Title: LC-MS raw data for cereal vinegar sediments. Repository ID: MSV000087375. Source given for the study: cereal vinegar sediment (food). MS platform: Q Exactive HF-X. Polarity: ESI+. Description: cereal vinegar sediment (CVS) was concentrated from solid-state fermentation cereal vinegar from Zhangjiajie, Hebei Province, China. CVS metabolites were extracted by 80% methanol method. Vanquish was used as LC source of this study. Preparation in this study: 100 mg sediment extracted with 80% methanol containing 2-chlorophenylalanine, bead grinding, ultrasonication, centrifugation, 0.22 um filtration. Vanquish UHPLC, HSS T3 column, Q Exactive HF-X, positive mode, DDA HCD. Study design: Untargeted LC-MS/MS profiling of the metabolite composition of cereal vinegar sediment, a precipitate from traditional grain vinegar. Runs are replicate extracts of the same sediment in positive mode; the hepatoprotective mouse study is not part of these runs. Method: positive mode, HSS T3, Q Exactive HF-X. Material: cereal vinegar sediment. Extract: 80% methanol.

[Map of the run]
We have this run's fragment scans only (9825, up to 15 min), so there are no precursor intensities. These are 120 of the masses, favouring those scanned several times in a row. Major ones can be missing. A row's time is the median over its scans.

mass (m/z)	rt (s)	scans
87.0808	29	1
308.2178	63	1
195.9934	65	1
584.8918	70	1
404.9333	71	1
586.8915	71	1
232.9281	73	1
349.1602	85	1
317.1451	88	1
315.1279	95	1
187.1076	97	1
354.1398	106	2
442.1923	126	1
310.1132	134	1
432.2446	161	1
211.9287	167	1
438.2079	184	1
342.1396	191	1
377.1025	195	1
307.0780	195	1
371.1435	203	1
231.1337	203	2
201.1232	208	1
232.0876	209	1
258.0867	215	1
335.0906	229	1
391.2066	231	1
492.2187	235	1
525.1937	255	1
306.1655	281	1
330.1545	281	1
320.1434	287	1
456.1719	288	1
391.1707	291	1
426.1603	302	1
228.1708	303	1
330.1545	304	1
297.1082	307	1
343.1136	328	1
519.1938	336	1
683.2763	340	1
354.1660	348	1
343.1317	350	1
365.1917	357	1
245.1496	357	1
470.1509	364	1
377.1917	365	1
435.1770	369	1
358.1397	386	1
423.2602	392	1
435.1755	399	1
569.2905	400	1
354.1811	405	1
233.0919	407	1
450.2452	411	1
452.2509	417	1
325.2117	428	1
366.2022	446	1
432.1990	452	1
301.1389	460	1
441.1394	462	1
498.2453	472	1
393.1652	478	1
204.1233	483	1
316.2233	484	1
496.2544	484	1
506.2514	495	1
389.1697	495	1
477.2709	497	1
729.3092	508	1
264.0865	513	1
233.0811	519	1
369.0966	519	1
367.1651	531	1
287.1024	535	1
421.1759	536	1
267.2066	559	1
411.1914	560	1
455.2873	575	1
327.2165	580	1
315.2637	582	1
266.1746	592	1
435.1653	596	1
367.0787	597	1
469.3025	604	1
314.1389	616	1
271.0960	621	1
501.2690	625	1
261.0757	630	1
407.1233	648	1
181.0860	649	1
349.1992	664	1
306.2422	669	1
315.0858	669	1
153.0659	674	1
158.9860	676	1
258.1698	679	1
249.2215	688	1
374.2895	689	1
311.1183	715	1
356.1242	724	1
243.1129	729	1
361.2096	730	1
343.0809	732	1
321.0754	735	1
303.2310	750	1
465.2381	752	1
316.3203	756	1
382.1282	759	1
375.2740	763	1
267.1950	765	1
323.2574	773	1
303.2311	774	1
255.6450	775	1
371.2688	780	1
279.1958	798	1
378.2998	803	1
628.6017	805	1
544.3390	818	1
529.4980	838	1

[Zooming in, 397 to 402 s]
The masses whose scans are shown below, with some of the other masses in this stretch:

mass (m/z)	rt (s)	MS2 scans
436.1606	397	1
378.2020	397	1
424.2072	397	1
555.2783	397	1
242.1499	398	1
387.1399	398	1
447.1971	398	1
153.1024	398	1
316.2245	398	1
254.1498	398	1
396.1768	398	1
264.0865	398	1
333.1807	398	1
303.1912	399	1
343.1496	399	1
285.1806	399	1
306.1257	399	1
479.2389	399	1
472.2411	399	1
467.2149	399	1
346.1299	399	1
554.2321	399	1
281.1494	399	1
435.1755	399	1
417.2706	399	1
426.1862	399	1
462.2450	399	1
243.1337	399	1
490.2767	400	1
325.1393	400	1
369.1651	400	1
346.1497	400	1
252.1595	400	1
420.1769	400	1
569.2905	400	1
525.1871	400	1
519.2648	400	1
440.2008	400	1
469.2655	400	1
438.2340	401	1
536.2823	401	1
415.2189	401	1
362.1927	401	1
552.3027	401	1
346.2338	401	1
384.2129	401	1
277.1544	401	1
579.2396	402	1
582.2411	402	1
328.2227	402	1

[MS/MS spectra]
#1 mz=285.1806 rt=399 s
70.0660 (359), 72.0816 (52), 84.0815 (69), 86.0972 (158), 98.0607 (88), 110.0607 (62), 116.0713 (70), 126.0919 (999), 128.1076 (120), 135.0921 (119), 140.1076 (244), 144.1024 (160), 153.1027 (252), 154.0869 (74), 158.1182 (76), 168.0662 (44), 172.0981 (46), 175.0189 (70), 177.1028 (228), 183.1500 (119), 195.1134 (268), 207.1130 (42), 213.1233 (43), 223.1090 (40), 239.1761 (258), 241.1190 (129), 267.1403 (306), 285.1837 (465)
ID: C14H25N2O4+; most likely C14H24N2O4 as [M+H]+. No structure assigned.
Peak assignments:
  285.1837: C14H25N2O4+ (precursor)
  241.1190: C11H17N2O4+ loss of C3H8
  239.1761: C13H23N2O2+ loss of CH2O2
  223.1090: C11H15N2O3+
  207.1130: C11H15N2O2+
  195.1134: C10H15N2O2+ loss of C4H10O2
  183.1500: C10H19N2O+
  172.0981: C8H14NO3+
  168.0662: C8H10NO3+
  158.1182: C8H16NO2+
  154.0869: C8H12NO2+
  153.1027: C8H13N2O+
  144.1024: C7H14NO2+
  140.1076: C8H14NO+
  135.0921: C8H11N2+
  128.1076: C7H14NO+
  126.0919: C7H12NO+
  116.0713: C5H10NO2+
  110.0607: C6H8NO+
  98.0607: C5H8NO+
  86.0972: C5H12N+
  84.0815: C5H10N+
  72.0816: C4H10N+
  70.0660: C4H8N+

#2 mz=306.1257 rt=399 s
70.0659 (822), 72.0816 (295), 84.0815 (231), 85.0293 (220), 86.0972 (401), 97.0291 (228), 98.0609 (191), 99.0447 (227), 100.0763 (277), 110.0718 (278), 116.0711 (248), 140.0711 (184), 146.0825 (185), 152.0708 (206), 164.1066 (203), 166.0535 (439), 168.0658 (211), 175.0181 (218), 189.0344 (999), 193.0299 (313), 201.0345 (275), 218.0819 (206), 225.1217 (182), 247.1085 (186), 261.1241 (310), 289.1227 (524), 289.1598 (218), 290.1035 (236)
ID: By mass alone: 140.0711 C7H10NO2+, 116.0711 C5H10NO2+, 110.0718 C5H8N3+, 100.0763 C5H10NO+, 99.0447 C5H7O2+, 98.0609 C5H8NO+, 97.0291 C5H5O2+, 86.0972 C5H12N+, 85.0293 C4H5O2+, 84.0815 C5H10N+, 72.0816 C4H10N+, 70.0659 C4H8N+. Often a marker: 110.0718 (histidine immonium), 86.0972 (leucine or isoleucine immonium), 84.0815 (lysine or pipecolate immonium); isomers are possible.

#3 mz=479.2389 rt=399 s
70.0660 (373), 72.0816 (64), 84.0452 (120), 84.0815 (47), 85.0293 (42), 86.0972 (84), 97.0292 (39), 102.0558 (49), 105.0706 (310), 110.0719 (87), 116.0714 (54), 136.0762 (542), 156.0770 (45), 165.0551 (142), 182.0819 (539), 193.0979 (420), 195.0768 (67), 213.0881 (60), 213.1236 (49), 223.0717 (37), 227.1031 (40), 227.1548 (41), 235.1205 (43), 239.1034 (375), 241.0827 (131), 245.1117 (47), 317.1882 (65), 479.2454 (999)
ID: Formula candidates: C24H35N2O8+ 0.63. Under C24H35N2O8+: assigned ions: 317.1882 C18H25N2O3+, 241.0827 C10H13N2O5+, 239.1034 C11H15N2O4+, 227.1548 C15H19N2+, 227.1031 C10H15N2O4+, 223.0717 C10H11N2O4+, 213.1236 C10H17N2O3+, 213.0881 C9H13N2O4+, 195.0768 C9H11N2O3+, 193.0979 C10H13N2O2+, 182.0819 C9H12NO3+, 165.0551 C9H9O3+, 136.0762 C8H10NO+, 116.0714 C5H10NO2+, 105.0706 C8H9+, 102.0558 C4H8NO2+, 97.0292 C5H5O2+, 86.0972 C5H12N+, 85.0293 C4H5O2+, 84.0815 C5H10N+, 84.0452 C4H6NO+, 72.0816 C4H10N+, 70.0660 C4H8N+. Precursor loses C6H10O5 to 317.1882.

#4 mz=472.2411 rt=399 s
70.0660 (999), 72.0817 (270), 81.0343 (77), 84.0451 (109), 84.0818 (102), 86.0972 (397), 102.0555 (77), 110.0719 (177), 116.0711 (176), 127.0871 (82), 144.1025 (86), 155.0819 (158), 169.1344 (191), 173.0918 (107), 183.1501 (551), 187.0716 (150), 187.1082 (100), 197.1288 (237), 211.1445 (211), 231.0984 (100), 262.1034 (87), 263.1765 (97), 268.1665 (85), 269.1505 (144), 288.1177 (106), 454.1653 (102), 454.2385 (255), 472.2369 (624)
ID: Formula candidates: C20H34N5O8+ 0.15. By mass alone: 169.1344 C9H17N2O+, 155.0819 C7H11N2O2+, 144.1025 C7H14NO2+, 127.0871 C6H11N2O+, 116.0711 C5H10NO2+, 110.0719 C5H8N3+, 102.0555 C4H8NO2+, 86.0972 C5H12N+, 84.0818 C5H10N+, 84.0451 C4H6NO+, 81.0343 C5H5O+, 72.0817 C4H10N+, 70.0660 C4H8N+. Often a marker: 110.0719 (histidine immonium), 86.0972 (leucine or isoleucine immonium), 70.0660 (proline immonium); isomers are possible.

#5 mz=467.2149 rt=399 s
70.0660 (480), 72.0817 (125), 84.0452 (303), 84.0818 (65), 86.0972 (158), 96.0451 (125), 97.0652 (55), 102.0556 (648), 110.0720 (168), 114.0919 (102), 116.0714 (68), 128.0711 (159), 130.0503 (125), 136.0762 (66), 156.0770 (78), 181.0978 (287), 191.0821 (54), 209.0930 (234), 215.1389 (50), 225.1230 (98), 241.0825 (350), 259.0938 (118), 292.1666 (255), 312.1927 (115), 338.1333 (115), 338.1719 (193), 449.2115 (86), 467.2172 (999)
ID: By mass alone: 156.0770 C6H10N3O2+, 136.0762 C8H10NO+, 130.0503 C5H8NO3+, 128.0711 C6H10NO2+, 116.0714 C5H10NO2+, 114.0919 C6H12NO+, 110.0720 C5H8N3+, 102.0556 C4H8NO2+, 97.0652 C6H9O+, 96.0451 C5H6NO+, 86.0972 C5H12N+, 84.0818 C5H10N+, 84.0452 C4H6NO+, 72.0817 C4H10N+, 70.0660 C4H8N+. Often a marker: 110.0720 (histidine immonium), 86.0972 (leucine or isoleucine immonium), 84.0452 (glutamate or glutamine fragment); isomers are possible.

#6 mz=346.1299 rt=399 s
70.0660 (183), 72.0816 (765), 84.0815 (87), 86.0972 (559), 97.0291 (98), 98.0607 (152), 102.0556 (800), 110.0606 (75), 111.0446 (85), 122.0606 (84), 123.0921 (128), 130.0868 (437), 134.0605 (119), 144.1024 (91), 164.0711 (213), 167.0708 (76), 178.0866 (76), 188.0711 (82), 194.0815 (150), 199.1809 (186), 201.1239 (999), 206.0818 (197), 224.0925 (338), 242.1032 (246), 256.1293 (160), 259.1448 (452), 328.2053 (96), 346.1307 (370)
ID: By mass alone: 144.1024 C7H14NO2+, 130.0868 C6H12NO2+, 123.0921 C7H11N2+, 122.0606 C7H8NO+, 111.0446 C6H7O2+, 110.0606 C6H8NO+, 102.0556 C4H8NO2+, 98.0607 C5H8NO+, 97.0291 C5H5O2+, 86.0972 C5H12N+, 84.0815 C5H10N+, 72.0816 C4H10N+, 70.0660 C4H8N+. Often a marker: 86.0972 (leucine or isoleucine immonium), 70.0660 (proline immonium); isomers are possible.

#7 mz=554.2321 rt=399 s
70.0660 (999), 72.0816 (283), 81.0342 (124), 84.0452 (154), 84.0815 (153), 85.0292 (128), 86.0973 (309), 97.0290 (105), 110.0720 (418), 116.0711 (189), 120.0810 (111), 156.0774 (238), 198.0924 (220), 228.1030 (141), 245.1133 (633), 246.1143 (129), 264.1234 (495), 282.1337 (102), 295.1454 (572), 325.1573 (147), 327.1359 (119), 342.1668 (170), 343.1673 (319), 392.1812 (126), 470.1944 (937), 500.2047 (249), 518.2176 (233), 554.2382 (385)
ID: C25H36N3O11+; most likely C25H35N3O11 as [M+H]+. No structure assigned.
Peak assignments:
  554.2382: C25H36N3O11+ (precursor)
  518.2176: C25H32N3O9+ loss of 2 H2O
  500.2047: C25H30N3O8+ loss of 3 H2O
  470.1944: C24H28N3O7+
  392.1812: C16H28N2O9+•
  343.1673: C19H23N2O4+
  342.1668: C15H24N3O6+
  327.1359: C18H19N2O4+
  325.1573: C19H21N2O3+
  295.1454: C18H19N2O2+
  264.1234: C14H18NO4+
  245.1133: C10H17N2O5+
  228.1030: C14H14NO2+
  198.0924: C13H12NO+
  156.0774: C6H10N3O2+
  120.0810: C8H10N+
  116.0711: C5H10NO2+
  110.0720: C5H8N3+
  97.0290: C5H5O2+
  86.0973: C5H12N+
  85.0292: C4H5O2+
  84.0815: C5H10N+
  84.0452: C4H6NO+
  81.0342: C5H5O+
  72.0816: C4H10N+
  70.0660: C4H8N+

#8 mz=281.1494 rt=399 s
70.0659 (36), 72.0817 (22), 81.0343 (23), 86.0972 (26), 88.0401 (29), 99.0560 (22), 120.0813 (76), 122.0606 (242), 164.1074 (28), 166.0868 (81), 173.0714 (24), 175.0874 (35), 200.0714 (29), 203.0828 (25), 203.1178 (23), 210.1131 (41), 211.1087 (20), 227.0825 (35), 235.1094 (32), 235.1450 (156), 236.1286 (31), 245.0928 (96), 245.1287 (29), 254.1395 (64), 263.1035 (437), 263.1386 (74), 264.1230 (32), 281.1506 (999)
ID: C14H21N2O4+; most likely C14H20N2O4 as [M+H]+. No structure assigned.
Peak assignments:
  281.1506: C14H21N2O4+ (precursor)
  254.1395: C13H20NO4+ loss of HCN
  245.1287: C14H17N2O2+ loss of 2 H2O
  236.1286: C13H18NO3+ loss of CH3NO
  235.1450: C13H19N2O2+ loss of CH2O2
  235.1094: C12H15N2O3+ loss of C2H6O
  211.1087: C10H15N2O3+ loss of C4H6O
  210.1131: C11H16NO3+ loss of C3H5NO
  203.0828: C11H11N2O2+
  200.0714: C12H10NO2+
  175.0874: C10H11N2O+
  166.0868: C9H12NO2+
  164.1074: C10H14NO+
  122.0606: C7H8NO+
  120.0813: C8H10N+
  99.0560: C4H7N2O+
  88.0401: C3H6NO2+
  86.0972: C5H12N+
  81.0343: C5H5O+
  72.0817: C4H10N+
  70.0659: C4H8N+

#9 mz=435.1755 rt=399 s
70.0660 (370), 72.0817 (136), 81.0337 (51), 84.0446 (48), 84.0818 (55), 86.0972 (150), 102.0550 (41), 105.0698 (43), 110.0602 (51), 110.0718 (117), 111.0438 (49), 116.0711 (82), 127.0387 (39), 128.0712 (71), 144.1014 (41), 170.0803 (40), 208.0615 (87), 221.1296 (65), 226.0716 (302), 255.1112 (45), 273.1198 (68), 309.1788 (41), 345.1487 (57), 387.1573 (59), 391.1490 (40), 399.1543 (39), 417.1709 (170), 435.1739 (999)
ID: By mass alone: 128.0712 C6H10NO2+, 116.0711 C5H10NO2+, 110.0718 C5H8N3+, 105.0698 C8H9+, 102.0550 C4H8NO2+, 86.0972 C5H12N+, 84.0818 C5H10N+, 84.0446 C4H6NO+, 81.0337 C5H5O+, 72.0817 C4H10N+, 70.0660 C4H8N+. Often a marker: 110.0718 (histidine immonium), 86.0972 (leucine or isoleucine immonium), 70.0660 (proline immonium); isomers are possible.

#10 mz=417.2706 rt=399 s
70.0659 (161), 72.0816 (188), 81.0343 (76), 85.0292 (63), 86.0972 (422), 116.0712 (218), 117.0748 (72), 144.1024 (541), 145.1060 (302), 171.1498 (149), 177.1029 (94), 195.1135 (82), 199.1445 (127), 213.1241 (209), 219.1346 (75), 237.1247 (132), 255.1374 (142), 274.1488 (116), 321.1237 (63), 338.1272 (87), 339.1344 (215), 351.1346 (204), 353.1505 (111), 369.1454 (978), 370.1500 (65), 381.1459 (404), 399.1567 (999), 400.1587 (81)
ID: Tentative composition C19H37N4O6+. Another ion of the same compound would help confirm this.

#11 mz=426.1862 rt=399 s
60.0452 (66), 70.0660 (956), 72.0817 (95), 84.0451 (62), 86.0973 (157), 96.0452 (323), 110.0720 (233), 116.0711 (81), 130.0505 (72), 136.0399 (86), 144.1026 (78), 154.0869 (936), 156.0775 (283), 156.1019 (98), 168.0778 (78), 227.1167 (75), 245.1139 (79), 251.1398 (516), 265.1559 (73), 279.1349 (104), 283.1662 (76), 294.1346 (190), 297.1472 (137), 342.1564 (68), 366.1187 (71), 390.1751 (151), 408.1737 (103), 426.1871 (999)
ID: Formula candidates: C19H28N3O8+ 0.33. By mass alone: 168.0778 C7H10N3O2+, 156.0775 C6H10N3O2+, 154.0869 C8H12NO2+, 144.1026 C7H14NO2+, 130.0505 C5H8NO3+, 116.0711 C5H10NO2+, 110.0720 C5H8N3+, 96.0452 C5H6NO+, 86.0973 C5H12N+, 84.0451 C4H6NO+, 72.0817 C4H10N+, 70.0660 C4H8N+, 60.0452 C2H6NO+. Often a marker: 110.0720 (histidine immonium), 86.0973 (leucine or isoleucine immonium), 70.0660 (proline immonium); isomers are possible.

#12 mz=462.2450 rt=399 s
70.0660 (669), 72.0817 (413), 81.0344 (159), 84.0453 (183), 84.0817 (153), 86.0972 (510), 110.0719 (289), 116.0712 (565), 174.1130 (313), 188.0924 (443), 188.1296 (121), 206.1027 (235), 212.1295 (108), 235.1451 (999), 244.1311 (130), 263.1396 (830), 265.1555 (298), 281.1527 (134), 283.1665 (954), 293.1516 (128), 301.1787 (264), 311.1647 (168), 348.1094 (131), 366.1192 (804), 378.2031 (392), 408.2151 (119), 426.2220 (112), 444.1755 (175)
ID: Tentative composition C20H36N3O9+.
Peak assignments:
  408.2151: C20H30N3O6+ loss of 3 H2O
  378.2031: C19H28N3O5+
  311.1647: C18H21N3O2+•
  301.1787: C17H23N3O2+•
  283.1665: C14H23N2O4+
  281.1527: C17H19N3O+•
  265.1555: C14H21N2O3+
  244.1311: C10H18N3O4+
  235.1451: C13H19N2O2+
  212.1295: C11H18NO3+
  206.1027: C8H16NO5+
  188.1296: C9H18NO3+
  188.0924: C8H14NO4+
  174.1130: C8H16NO3+
  116.0712: C5H10NO2+
  110.0719: C5H8N3+
  86.0972: C5H12N+
  84.0817: C5H10N+
  84.0453: C4H6NO+
  81.0344: C5H5O+
  72.0817: C4H10N+
  70.0660: C4H8N+

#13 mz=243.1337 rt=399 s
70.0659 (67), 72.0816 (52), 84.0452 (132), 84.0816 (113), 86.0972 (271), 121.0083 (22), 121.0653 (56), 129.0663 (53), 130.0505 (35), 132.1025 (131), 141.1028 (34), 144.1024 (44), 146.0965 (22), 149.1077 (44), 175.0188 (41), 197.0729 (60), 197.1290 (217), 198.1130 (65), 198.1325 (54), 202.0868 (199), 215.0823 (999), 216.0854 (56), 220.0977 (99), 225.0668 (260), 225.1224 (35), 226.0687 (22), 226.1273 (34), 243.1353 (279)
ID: Composition C11H19N2O4+; not identified further. Another ion of the same compound would help confirm this.

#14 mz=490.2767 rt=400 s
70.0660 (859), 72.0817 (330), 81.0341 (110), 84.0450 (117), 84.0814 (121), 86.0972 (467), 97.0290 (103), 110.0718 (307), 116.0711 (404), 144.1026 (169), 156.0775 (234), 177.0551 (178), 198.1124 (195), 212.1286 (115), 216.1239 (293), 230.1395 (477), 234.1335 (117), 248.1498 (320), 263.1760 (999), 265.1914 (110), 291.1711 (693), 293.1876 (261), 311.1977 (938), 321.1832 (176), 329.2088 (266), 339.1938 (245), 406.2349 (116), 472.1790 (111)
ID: By mass alone: 156.0775 C6H10N3O2+, 144.1026 C7H14NO2+, 116.0711 C5H10NO2+, 110.0718 C5H8N3+, 97.0290 C5H5O2+, 86.0972 C5H12N+, 84.0814 C5H10N+, 84.0450 C4H6NO+, 81.0341 C5H5O+, 72.0817 C4H10N+, 70.0660 C4H8N+. Often a marker: 110.0718 (histidine immonium), 86.0972 (leucine or isoleucine immonium), 70.0660 (proline immonium); isomers are possible.

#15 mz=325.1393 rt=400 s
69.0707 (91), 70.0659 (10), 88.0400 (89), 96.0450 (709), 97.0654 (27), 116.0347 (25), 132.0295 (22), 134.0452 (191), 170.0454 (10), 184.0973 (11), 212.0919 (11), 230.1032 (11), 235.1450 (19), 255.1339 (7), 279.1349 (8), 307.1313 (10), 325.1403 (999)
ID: Composition C15H21N2O6+; not identified further.
Peak assignments:
  325.1403: C15H21N2O6+ (precursor)
  134.0452: C4H8NO4+
  96.0450: C5H6NO+
  88.0400: C3H6NO2+
  69.0707: C5H9+

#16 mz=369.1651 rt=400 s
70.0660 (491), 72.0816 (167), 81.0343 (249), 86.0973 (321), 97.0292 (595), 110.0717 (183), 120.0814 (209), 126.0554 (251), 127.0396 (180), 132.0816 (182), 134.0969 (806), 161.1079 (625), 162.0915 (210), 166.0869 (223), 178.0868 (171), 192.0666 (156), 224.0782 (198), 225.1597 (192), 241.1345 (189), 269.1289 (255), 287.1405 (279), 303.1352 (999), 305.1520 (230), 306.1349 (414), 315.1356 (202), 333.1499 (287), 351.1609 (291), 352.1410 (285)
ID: Tentative composition C17H25N2O7+. The call may need more than this one scan.
Peak assignments:
  352.1410: C17H22NO7+ loss of NH3
  315.1356: C17H19N2O4+ loss of 3 H2O
  306.1349: C16H20NO5+ loss of CH5NO2
  305.1520: C16H21N2O4+ loss of CH2O2 + H2O
  303.1352: C16H19N2O4+
  287.1405: C16H19N2O3+
  269.1289: C16H17N2O2+
  241.1345: C15H17N2O+
  224.0782: C7H14NO7+
  192.0666: C10H10NO3+
  178.0868: C10H12NO2+
  166.0869: C9H12NO2+
  162.0915: C10H12NO+
  161.1079: C10H13N2+
  134.0969: C9H12N+
  132.0816: C9H10N+
  127.0396: C6H7O3+
  126.0554: C6H8NO2+
  120.0814: C8H10N+
  97.0292: C5H5O2+
  86.0973: C5H12N+
  81.0343: C5H5O+
  72.0816: C4H10N+
  70.0660: C4H8N+

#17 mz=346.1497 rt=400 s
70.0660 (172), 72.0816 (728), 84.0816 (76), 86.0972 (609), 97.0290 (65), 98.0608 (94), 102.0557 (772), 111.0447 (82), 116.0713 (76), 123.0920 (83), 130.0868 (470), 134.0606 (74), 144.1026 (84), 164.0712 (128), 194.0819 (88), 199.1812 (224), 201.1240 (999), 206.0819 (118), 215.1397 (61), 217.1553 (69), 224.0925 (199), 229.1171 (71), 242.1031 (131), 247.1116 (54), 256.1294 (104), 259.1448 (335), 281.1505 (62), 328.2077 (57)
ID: Tentative composition C15H24NO8+.
Peak assignments:
  242.1031: C11H16NO5+
  224.0925: C11H14NO4+
  194.0819: C10H12NO3+
  164.0712: C9H10NO2+
  144.1026: C7H14NO2+
  134.0606: C8H8NO+
  130.0868: C6H12NO2+
  116.0713: C5H10NO2+
  111.0447: C6H7O2+
  102.0557: C4H8NO2+
  98.0608: C5H8NO+
  97.0290: C5H5O2+
  86.0972: C5H12N+
  84.0816: C5H10N+
  72.0816: C4H10N+
  70.0660: C4H8N+

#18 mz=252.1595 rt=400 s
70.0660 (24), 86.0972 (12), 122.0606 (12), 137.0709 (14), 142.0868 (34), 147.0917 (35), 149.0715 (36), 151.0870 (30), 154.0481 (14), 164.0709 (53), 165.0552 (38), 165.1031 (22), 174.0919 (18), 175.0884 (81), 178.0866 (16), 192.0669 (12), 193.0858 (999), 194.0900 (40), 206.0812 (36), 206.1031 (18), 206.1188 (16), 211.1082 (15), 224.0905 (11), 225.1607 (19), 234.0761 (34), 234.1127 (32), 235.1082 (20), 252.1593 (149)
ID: Composition C14H22NO3+; not identified further.

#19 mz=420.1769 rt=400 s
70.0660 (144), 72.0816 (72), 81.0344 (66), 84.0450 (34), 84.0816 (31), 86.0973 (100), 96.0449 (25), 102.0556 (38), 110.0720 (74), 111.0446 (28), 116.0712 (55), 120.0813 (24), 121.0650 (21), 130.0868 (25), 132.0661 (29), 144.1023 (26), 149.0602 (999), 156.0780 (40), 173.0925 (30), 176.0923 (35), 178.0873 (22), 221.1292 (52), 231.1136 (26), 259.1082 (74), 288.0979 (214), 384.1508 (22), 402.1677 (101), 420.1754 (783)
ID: Formula candidates: C20H26N3O7+ 0.87. The first would be C20H25N3O7 as [M+H]+. Under C20H26N3O7+: assigned ions: 402.1677 C20H24N3O6+, 259.1082 C14H15N2O3+, 221.1292 C12H17N2O2+, 156.0780 C6H10N3O2+, 149.0602 C9H9O2+, 116.0712 C5H10NO2+, 110.0720 C5H8N3+, 86.0973 C5H12N+, 81.0344 C5H5O+, 72.0816 C4H10N+, 70.0660 C4H8N+. Precursor loses H2O to 402.1677.

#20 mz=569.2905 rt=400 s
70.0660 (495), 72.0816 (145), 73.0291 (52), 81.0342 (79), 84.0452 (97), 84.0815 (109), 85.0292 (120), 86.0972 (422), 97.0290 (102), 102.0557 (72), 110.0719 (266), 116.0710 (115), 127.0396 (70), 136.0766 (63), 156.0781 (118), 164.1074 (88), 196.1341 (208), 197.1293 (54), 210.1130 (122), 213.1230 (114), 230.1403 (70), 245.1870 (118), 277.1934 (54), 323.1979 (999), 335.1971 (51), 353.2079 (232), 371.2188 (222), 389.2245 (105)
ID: Precursor loses C12H20O10 to 245.1870. By mass alone: 136.0766 C8H10NO+, 127.0396 C6H7O3+, 116.0710 C5H10NO2+, 110.0719 C5H8N3+, 102.0557 C4H8NO2+, 97.0290 C5H5O2+, 86.0972 C5H12N+, 85.0292 C4H5O2+, 84.0815 C5H10N+, 84.0452 C4H6NO+, 81.0342 C5H5O+, 73.0291 C3H5O2+, 72.0816 C4H10N+, 70.0660 C4H8N+. Often a marker: 110.0719 (histidine immonium), 86.0972 (leucine or isoleucine immonium), 70.0660 (proline immonium); isomers are possible.

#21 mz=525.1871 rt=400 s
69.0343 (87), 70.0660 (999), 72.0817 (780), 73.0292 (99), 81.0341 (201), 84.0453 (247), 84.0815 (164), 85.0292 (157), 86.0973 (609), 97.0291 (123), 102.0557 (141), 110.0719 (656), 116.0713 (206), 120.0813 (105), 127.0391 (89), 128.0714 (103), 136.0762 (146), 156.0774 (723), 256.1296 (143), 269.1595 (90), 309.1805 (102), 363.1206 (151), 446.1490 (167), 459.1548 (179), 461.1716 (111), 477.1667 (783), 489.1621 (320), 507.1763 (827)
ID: By mass alone: 156.0774 C6H10N3O2+, 136.0762 C8H10NO+, 128.0714 C6H10NO2+, 120.0813 C8H10N+, 116.0713 C5H10NO2+, 110.0719 C5H8N3+, 102.0557 C4H8NO2+, 97.0291 C5H5O2+, 86.0973 C5H12N+, 85.0292 C4H5O2+, 84.0815 C5H10N+, 84.0453 C4H6NO+, 81.0341 C5H5O+, 73.0292 C3H5O2+, 72.0817 C4H10N+, 70.0660 C4H8N+, 69.0343 C4H5O+. Often a marker: 110.0719 (histidine immonium), 86.0973 (leucine or isoleucine immonium), 84.0815 (lysine or pipecolate immonium); isomers are possible.

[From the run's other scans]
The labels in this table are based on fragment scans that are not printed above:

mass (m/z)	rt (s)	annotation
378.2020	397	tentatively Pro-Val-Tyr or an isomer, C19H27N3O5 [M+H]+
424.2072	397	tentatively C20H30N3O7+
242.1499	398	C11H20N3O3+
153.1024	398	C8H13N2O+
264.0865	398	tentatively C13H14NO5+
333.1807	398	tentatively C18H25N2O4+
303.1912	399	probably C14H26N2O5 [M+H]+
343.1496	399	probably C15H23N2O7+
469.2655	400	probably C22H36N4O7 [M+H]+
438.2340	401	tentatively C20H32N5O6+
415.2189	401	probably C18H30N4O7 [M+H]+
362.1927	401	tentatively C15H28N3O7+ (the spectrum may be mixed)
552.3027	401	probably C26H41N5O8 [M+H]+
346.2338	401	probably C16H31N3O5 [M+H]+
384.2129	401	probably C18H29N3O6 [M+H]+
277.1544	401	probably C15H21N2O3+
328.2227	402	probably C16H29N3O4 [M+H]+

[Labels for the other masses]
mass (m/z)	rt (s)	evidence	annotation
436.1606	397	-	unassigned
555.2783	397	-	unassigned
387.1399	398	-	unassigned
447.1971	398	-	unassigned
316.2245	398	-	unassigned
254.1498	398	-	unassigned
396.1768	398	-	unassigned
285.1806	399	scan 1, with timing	probably [M+H-H2O]+ of the molecule that gives 303.1912 (C14H26N2O5)
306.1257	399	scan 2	unassigned
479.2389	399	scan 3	unassigned
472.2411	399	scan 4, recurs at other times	unassigned (perhaps background, or a peak's tail)
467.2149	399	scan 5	unassigned
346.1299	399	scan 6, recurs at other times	unassigned (perhaps background, or a peak's tail)
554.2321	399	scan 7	probably C25H35N3O11 [M+H]+
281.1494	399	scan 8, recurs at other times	probably C14H20N2O4 [M+H]+ (perhaps background, or a peak's tail)
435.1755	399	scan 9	unassigned
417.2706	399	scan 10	tentatively C19H37N4O6+
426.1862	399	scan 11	unassigned
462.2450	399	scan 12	tentatively C20H36N3O9+
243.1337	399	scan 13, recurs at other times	probably C11H19N2O4+ (perhaps background, or a peak's tail)
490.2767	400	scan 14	unassigned
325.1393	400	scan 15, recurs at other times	C15H21N2O6+ (perhaps background, or a peak's tail)
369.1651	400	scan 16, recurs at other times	tentatively C17H25N2O7+ (perhaps background, or a peak's tail)
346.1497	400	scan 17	tentatively C15H24NO8+
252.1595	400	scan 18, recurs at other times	probably C14H22NO3+ (perhaps background, or a peak's tail)
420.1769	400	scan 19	unassigned
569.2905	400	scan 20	unassigned
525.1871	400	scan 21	unassigned
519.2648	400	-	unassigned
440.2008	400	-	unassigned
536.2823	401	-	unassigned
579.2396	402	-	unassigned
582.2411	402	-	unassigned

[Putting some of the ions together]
- At 399 s, 2 masses probably come from one molecule, C14H26N2O5: 303.1912 [M+H]+ and 285.1806 [M+H-H2O]+.